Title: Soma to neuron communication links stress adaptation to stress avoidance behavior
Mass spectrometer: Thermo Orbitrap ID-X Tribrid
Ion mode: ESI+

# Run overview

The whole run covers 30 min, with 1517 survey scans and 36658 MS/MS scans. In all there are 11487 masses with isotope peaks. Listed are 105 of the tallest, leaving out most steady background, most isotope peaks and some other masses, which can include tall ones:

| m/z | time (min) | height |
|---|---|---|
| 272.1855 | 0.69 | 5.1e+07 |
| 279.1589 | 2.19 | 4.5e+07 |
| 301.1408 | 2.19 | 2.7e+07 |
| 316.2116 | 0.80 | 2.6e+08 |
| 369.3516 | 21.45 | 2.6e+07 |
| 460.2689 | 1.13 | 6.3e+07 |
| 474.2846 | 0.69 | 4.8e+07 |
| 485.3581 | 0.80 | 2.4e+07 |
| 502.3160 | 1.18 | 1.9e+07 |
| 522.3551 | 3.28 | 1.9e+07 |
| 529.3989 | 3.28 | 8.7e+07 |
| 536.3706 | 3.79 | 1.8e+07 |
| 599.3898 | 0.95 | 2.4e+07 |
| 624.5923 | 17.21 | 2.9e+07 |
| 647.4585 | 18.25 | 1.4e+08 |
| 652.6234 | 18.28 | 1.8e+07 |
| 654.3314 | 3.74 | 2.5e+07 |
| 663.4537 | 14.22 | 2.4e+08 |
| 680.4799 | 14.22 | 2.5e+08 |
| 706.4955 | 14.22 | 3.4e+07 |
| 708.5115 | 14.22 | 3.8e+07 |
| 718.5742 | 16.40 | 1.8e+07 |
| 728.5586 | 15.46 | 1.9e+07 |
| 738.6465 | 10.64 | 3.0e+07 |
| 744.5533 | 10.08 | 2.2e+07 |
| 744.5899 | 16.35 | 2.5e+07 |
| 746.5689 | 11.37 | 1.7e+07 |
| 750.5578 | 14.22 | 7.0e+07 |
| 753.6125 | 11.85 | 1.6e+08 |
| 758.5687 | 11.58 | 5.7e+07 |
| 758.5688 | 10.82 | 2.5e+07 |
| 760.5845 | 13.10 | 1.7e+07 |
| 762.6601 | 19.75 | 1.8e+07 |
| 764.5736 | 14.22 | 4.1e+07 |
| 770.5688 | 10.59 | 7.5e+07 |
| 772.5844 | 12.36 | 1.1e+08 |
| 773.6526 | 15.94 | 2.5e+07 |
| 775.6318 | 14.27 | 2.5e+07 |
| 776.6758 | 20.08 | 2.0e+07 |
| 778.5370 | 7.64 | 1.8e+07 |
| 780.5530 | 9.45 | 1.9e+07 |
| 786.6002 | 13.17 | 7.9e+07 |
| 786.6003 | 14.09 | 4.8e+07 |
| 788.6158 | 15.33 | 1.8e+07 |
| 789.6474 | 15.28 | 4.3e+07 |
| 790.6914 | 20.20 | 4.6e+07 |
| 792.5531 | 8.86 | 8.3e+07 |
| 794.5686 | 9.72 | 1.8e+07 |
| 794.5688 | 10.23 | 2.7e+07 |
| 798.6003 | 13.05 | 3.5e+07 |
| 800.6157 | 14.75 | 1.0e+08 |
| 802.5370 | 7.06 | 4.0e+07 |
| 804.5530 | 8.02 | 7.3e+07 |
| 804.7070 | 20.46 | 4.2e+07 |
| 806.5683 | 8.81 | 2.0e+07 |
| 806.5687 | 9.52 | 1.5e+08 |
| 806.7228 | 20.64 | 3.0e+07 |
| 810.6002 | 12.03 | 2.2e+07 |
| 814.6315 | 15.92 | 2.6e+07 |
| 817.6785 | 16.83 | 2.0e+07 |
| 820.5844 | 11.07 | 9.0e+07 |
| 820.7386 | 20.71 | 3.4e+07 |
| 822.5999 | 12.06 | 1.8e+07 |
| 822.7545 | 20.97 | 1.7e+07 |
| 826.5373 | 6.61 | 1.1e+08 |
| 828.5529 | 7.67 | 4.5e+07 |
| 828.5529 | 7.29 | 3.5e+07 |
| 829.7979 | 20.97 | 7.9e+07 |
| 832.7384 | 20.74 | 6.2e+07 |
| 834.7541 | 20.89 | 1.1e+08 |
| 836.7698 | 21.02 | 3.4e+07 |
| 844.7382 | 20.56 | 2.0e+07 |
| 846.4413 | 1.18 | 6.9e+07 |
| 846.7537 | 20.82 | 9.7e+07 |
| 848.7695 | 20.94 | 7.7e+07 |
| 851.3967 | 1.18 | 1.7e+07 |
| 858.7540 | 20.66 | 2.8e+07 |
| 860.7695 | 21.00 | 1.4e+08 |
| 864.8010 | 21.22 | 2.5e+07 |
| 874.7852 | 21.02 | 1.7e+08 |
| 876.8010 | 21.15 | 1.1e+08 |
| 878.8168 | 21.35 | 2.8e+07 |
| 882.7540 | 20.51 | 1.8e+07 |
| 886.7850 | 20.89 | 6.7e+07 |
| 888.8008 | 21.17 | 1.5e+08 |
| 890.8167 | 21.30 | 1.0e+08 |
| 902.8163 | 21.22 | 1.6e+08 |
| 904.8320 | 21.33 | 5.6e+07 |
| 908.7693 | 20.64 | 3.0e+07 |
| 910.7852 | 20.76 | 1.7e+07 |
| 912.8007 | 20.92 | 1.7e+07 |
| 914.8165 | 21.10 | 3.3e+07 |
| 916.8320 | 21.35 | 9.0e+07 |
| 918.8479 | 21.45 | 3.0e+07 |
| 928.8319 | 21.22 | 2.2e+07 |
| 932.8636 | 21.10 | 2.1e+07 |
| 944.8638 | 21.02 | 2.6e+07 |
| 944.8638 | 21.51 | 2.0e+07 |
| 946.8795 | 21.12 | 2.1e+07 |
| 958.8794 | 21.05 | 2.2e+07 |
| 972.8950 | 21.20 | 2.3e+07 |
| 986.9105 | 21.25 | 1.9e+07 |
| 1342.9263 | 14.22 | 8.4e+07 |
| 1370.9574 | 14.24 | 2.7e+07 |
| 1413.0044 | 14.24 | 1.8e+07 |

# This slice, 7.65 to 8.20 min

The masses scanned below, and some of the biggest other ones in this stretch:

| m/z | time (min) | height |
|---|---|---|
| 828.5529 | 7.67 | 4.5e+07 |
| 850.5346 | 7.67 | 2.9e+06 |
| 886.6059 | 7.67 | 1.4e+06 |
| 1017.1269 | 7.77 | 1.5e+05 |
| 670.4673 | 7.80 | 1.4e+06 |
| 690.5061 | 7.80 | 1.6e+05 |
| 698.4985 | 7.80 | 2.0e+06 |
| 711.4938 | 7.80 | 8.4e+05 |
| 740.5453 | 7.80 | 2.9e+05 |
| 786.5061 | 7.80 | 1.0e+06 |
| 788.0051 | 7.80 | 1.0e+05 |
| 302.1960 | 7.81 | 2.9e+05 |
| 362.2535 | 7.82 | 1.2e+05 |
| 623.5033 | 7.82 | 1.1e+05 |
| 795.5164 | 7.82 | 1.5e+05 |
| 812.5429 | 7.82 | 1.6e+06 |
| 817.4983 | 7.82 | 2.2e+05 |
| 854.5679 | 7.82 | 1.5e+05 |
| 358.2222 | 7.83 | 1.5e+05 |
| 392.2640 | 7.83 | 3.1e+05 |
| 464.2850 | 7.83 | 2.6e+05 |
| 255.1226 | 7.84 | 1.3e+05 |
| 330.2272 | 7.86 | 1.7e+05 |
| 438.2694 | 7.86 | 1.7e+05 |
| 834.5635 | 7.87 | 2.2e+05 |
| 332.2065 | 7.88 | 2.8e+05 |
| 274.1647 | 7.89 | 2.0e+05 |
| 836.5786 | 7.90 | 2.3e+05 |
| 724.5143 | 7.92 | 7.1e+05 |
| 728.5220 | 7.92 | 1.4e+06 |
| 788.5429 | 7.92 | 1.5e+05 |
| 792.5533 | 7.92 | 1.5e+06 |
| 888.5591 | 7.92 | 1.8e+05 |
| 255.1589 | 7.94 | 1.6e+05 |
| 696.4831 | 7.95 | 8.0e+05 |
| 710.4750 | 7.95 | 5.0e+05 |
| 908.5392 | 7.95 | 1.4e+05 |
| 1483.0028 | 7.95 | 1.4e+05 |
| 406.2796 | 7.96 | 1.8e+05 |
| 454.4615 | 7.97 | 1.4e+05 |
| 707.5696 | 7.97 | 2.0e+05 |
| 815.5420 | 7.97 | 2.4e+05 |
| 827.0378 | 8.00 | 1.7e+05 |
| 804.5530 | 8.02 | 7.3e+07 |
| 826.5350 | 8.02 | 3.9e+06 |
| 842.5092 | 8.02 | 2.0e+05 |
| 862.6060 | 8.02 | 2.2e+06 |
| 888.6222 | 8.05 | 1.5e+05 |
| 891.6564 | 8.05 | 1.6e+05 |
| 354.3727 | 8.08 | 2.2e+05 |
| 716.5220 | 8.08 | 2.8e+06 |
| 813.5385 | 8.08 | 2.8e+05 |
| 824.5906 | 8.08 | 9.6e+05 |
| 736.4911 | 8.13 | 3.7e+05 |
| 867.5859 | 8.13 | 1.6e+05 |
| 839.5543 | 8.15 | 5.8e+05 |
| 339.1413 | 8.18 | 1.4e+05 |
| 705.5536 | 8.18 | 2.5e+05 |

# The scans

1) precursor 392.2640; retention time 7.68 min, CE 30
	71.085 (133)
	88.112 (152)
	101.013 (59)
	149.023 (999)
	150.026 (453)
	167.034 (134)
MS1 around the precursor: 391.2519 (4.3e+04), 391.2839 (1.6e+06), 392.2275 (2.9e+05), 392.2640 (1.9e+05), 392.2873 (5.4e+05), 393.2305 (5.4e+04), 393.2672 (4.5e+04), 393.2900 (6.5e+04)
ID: Fragments with one fitting formula: 88.112 C5H14N+, 71.085 C5H11+. No confident formula. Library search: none. The spectrum may be mixed.

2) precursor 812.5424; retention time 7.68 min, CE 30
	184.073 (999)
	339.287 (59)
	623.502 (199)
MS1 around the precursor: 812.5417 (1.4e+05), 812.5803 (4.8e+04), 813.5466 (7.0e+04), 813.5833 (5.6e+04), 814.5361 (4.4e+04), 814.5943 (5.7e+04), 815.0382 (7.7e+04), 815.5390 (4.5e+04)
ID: Probably PS 38:4, C44H78NO10P, as [M+H]+.
Peaks: 184.073 C5H15NO4P+

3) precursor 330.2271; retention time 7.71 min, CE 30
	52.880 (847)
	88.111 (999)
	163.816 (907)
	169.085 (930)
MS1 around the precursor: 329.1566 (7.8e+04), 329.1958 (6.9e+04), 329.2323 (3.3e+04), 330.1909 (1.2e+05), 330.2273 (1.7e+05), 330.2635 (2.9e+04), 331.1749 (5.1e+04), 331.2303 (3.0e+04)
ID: Ion formula probably C17H32NO5+.
Peaks: 88.111 C5H14N+; 169.085 C9H13O3+

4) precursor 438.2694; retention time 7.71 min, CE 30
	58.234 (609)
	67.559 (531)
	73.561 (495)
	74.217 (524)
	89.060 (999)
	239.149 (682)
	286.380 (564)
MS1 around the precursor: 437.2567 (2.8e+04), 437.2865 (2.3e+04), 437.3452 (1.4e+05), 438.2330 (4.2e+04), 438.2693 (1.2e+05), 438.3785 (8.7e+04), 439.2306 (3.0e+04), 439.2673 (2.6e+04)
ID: Ion formula probably C20H40NO9+. Another ion of the same compound would help confirm this. Some main peaks are unassigned, so the spectrum may be mixed. The spectrum may be mixed.

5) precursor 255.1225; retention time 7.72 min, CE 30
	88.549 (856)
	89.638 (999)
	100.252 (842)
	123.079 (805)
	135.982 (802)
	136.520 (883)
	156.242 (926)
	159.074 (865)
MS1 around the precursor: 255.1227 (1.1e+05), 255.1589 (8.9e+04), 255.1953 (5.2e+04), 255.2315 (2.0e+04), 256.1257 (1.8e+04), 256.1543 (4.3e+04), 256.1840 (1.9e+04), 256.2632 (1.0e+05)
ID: Ion formula probably C13H19O5+. This scan alone may not settle the call. Some main peaks are unassigned, so the spectrum may be mixed. The spectrum may be mixed.

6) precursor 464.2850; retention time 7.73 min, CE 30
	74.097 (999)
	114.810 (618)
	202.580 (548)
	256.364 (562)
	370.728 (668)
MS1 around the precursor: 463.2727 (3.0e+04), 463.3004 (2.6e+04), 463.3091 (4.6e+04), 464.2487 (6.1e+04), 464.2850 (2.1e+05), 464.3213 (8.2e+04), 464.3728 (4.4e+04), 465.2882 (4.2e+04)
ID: Ion formula probably C22H42NO9+. Another ion of the same compound would help confirm this. Some main peaks are unassigned, so the spectrum may be mixed.

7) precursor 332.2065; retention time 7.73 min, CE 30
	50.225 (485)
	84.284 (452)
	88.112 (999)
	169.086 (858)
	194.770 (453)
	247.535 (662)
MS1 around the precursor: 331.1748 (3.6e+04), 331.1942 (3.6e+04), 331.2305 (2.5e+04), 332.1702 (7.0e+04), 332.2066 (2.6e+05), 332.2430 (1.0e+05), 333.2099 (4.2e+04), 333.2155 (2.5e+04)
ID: Ion formula probably C16H30NO6+. This scan alone may not settle the call. Some main peaks are unassigned, so the spectrum may be mixed.

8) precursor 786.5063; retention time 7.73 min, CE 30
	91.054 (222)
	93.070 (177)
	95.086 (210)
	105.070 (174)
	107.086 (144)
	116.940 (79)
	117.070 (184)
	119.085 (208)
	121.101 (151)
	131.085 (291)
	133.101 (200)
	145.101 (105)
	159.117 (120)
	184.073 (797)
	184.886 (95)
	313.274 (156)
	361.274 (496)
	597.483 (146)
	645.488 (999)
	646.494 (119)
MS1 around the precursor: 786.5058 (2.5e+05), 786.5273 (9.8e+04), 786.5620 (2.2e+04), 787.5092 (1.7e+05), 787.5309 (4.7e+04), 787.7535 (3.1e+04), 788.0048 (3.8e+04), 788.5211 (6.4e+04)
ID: Ion formula C45H73NO8P+; adduct and structure open.
Peaks: 91.054 C7H7+; 93.070 C7H9+; 95.086 C7H11+; 105.070 C8H9+; 107.086 C8H11+; 117.070 C9H9+; 119.085 C9H11+; 121.101 C9H13+; 131.085 C10H11+; 133.101 C10H13+; 145.101 C11H13+; 159.117 C12H15+; 184.073 C5H15NO4P+; 361.274 C23H37O3+; 645.488 C43H65O4+

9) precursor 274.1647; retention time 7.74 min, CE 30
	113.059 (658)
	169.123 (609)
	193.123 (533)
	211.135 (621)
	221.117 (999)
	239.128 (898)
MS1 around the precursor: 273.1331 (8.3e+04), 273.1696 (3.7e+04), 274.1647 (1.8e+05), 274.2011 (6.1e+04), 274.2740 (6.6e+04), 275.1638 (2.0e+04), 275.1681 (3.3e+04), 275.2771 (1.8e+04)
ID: Ion C13H24NO5+, likely [M+NH4]+ of C13H20O5; structure open.
Peaks: 113.059 C6H9O2+; 221.117 C13H17O3+ loss of 2 H2O + NH3; 239.128 C13H19O4+ loss of H2O + NH3

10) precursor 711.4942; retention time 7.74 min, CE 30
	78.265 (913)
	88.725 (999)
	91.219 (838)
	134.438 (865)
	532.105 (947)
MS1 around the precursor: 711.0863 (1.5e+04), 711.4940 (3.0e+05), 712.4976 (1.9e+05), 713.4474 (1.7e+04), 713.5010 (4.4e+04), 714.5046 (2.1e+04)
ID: Ion formula probably C42H67N2O7+. Another ion of the same compound would help confirm this. Some main peaks are unassigned, so the spectrum may be mixed.

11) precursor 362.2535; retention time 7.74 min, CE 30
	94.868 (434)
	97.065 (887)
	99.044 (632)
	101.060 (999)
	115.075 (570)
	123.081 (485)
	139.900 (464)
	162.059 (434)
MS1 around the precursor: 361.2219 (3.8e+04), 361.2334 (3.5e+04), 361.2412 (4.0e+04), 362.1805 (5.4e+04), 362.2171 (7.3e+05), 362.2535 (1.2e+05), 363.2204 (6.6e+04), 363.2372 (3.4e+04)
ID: Ion formula probably C18H36NO6+. The spectrum may be mixed.
Peaks: 97.065 C6H9O+; 99.044 C5H7O2+; 101.060 C5H9O2+; 115.075 C6H11O2+

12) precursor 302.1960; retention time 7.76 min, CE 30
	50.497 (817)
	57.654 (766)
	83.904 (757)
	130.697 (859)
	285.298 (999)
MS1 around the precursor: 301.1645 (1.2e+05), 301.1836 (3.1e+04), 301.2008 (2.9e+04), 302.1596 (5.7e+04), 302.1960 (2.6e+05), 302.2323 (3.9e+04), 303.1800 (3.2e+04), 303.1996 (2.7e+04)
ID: Ion formula probably C15H28NO5+. This scan alone may not settle the call. Some main peaks are unassigned, so the spectrum may be mixed.

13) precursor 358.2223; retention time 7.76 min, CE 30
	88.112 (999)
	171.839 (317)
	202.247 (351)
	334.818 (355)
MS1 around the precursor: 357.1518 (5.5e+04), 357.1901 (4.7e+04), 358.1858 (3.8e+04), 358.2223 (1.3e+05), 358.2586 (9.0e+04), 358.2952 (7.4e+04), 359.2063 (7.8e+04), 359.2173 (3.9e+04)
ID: Ion formula probably C18H32NO6+. Another ion of the same compound would help confirm this. Some main peaks are unassigned, so the spectrum may be mixed. The spectrum may be mixed.

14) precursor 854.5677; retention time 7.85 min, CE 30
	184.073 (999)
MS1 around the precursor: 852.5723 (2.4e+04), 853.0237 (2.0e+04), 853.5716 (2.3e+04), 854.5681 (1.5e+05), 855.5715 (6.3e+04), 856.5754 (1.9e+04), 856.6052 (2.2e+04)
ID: Fragments are those of a phosphatidylcholine. Mass fits PC 42:10, C50H80NO8P, as [M+H]+.
Peaks: 184.073 C5H15NO4P+

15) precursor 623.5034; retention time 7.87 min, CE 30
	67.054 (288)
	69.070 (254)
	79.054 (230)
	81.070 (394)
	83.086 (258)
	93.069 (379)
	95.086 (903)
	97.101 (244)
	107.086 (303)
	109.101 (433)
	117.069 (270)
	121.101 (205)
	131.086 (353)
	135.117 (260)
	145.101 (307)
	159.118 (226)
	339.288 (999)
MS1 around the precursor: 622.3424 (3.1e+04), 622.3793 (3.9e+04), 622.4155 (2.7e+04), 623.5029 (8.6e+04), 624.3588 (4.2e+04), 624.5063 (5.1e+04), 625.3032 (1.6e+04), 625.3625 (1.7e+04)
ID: Comes out with scan 2, which has this ion among its fragments, so it may be a piece broken off in the ion source. Without that clue: Ion formula probably C41H67O4+.
Peaks: 67.054 C5H7+; 69.070 C5H9+; 79.054 C6H7+; 81.070 C6H9+; 83.086 C6H11+; 93.069 C7H9+; 95.086 C7H11+; 97.101 C7H13+; 107.086 C8H11+; 109.101 C8H13+; 117.069 C9H9+; 121.101 C9H13+; 131.086 C10H11+; 135.117 C10H15+; 145.101 C11H13+; 159.118 C12H15+; 339.288 C21H39O3+

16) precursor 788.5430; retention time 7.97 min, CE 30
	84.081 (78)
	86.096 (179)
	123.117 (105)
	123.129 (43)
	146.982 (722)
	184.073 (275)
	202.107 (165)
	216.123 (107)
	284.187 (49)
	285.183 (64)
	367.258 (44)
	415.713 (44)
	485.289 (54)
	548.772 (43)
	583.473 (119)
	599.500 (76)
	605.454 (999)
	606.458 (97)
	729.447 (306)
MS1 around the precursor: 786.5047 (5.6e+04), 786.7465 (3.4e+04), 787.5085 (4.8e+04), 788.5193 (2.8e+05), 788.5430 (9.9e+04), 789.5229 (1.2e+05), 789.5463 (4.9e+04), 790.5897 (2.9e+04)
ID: Tentatively the lipid PS 36:2 (C42H78NO10P, [M+H]+). The spectrum may be mixed.
Peaks: 84.081 C5H10N+; 86.096 C5H12N+; 123.117 C9H15+; 184.073 C5H15NO4P+; 202.107 C9H16NO4+; 216.123 C10H18NO4+; 285.183 C12H30O5P+

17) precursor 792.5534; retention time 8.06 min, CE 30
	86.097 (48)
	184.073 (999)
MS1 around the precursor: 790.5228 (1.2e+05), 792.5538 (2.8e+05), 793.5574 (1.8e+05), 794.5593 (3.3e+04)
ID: Ion formula C45H79NO8P+; adduct and structure open. Class: Glycerophospholipids.
Peaks: 86.097 C5H12N+; 184.073 C5H15NO4P+

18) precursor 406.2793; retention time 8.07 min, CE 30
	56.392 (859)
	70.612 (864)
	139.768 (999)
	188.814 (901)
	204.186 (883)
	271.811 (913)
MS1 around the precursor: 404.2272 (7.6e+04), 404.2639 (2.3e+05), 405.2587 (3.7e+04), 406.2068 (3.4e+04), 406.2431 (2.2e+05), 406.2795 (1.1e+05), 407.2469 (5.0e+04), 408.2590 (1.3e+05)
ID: Ion formula probably C20H40NO7+. Another ion of the same compound would help confirm this. Some main peaks are unassigned, so the spectrum may be mixed. The spectrum may be mixed.

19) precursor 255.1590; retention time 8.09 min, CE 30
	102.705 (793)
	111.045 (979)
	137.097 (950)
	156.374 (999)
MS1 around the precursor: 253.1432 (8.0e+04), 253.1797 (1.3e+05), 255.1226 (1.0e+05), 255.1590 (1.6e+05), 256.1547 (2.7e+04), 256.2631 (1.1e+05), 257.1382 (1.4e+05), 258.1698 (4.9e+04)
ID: Ion formula probably C14H23O4+. This scan alone may not settle the call.
Peaks: 111.045 C6H7O2+; 137.097 C9H13O+
Candidates for C14H22O4 [M+H]+, with the chance of each: 0.04 methyl 5,5-dimethyl-8-methylidene-4,9-dioxodecanoate, C=C(CCC(C)(C)C(=O)CCC(=O)OC)C(C)=O; 0.03 CCCC1C(=O)CC(C(C)C)C(C(=O)OC)C1=O; 0.03 CCCC1C(=O)C(C(=O)OC)CC(C(C)C)C1=O; 0.90 none of these

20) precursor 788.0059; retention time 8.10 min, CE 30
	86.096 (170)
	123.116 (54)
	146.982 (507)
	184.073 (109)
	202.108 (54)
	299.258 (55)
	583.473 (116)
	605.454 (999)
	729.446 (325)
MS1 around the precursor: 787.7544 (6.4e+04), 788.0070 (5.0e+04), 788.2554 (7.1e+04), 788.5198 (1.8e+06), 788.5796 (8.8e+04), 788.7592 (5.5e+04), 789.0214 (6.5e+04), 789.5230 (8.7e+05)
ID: Fragments with one fitting formula: 123.116 C9H15+, 86.096 C5H12N+. No confident formula. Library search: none. The spectrum may be mixed.

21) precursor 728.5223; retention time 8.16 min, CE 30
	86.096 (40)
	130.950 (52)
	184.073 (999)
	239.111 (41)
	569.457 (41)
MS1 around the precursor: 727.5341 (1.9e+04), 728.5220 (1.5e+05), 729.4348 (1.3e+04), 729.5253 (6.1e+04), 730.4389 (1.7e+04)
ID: Lipid: PC 32:3 (C40H74NO8P, [M+H]+).
Peaks: 86.096 C5H12N+; 184.073 C5H15NO4P+

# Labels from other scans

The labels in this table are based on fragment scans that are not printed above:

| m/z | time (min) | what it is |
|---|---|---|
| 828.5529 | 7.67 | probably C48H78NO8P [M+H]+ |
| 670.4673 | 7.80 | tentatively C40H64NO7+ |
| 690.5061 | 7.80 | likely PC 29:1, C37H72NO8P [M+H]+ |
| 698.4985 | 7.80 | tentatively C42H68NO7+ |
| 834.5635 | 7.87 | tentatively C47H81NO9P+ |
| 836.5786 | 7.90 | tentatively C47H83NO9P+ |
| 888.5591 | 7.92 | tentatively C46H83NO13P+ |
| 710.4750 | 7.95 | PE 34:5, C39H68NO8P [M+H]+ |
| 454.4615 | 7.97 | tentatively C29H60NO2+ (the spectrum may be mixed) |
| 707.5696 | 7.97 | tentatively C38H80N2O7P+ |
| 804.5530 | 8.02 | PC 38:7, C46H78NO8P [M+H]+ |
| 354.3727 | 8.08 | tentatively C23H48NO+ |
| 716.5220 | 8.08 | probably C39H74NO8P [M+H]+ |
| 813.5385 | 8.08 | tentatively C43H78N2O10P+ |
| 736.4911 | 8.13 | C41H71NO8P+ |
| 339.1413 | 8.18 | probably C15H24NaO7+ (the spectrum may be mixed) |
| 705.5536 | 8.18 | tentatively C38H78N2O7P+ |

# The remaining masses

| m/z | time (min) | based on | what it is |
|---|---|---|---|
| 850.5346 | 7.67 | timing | probably [M+Na]+ of the molecule that gives 828.5529 (C48H78NO8P) |
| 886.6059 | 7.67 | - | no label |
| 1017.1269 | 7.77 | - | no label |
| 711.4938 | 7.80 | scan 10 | tentatively C42H67N2O7+ (the spectrum may be mixed) |
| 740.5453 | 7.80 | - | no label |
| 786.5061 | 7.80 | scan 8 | C45H73NO8P+ |
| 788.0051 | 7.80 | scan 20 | no label |
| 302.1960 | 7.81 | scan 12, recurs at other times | tentatively C15H28NO5+ (the spectrum may be mixed) (perhaps background, or a peak's tail) |
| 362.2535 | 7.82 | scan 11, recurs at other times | tentatively C18H36NO6+ (the spectrum may be mixed) (perhaps background, or a peak's tail) |
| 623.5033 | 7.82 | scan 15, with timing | C41H67O4+, probably an in-source fragment of the molecule that gives 812.5429 (likely PS 38:4) |
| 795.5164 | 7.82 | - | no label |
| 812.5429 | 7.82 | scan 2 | likely PS 38:4, C44H78NO10P [M+H]+ |
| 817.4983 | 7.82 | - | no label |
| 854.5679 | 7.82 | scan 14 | PC 42:10, C50H80NO8P [M+H]+ |
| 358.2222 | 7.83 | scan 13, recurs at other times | tentatively C18H32NO6+ (the spectrum may be mixed) (perhaps background, or a peak's tail) |
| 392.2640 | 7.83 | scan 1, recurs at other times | no label (perhaps background, or a peak's tail) |
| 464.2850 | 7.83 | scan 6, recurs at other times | tentatively C22H42NO9+ (the spectrum may be mixed) (perhaps background, or a peak's tail) |
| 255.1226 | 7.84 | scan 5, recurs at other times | tentatively C13H19O5+ (the spectrum may be mixed) (perhaps background, or a peak's tail) |
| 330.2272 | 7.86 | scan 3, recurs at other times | tentatively C17H32NO5+ (perhaps background, or a peak's tail) |
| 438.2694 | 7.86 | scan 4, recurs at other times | tentatively C20H40NO9+ (the spectrum may be mixed) (perhaps background, or a peak's tail) |
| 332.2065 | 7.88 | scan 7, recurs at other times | tentatively C16H30NO6+ (the spectrum may be mixed) (perhaps background, or a peak's tail) |
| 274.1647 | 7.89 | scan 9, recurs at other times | probably C13H20O5 [M+NH4]+ (perhaps background, or a peak's tail) |
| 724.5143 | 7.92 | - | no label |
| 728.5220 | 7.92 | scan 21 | PC 32:3, C40H74NO8P [M+H]+ |
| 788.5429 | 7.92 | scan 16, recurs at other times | tentatively PS 36:2, C42H78NO10P [M+H]+ (the spectrum may be mixed) (perhaps background, or a peak's tail) |
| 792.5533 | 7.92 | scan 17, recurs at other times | C45H79NO8P+ (perhaps background, or a peak's tail) |
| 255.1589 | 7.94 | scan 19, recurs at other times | tentatively C14H23O4+ (perhaps background, or a peak's tail) |
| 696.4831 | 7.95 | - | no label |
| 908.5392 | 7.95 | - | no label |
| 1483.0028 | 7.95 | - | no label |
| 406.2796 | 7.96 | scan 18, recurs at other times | tentatively C20H40NO7+ (the spectrum may be mixed) (perhaps background, or a peak's tail) |
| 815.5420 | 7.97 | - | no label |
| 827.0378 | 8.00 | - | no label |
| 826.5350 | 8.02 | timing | probably [M+Na]+ of the molecule that gives 804.5530 (PC 38:7) |
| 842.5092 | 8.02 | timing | probably [M+K]+ of the molecule that gives 804.5530 (PC 38:7) |
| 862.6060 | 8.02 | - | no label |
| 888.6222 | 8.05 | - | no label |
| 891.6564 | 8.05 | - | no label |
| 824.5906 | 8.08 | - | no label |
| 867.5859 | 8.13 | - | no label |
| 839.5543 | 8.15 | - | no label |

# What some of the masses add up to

- At 7.67 min, 2 masses probably come from one molecule, C48H78NO8P: 828.5529 [M+H]+ and 850.5346 [M+Na]+.
- At 7.82 min, 2 masses probably come from one molecule, likely PS 38:4 (C44H78NO10P): 812.5429 [M+H]+ and 623.5033 fragment.
- At 8.02 min, 3 masses probably come from one molecule, PC 38:7 (C46H78NO8P): 804.5530 [M+H]+, 826.5350 [M+Na]+ and 842.5092 [M+K]+.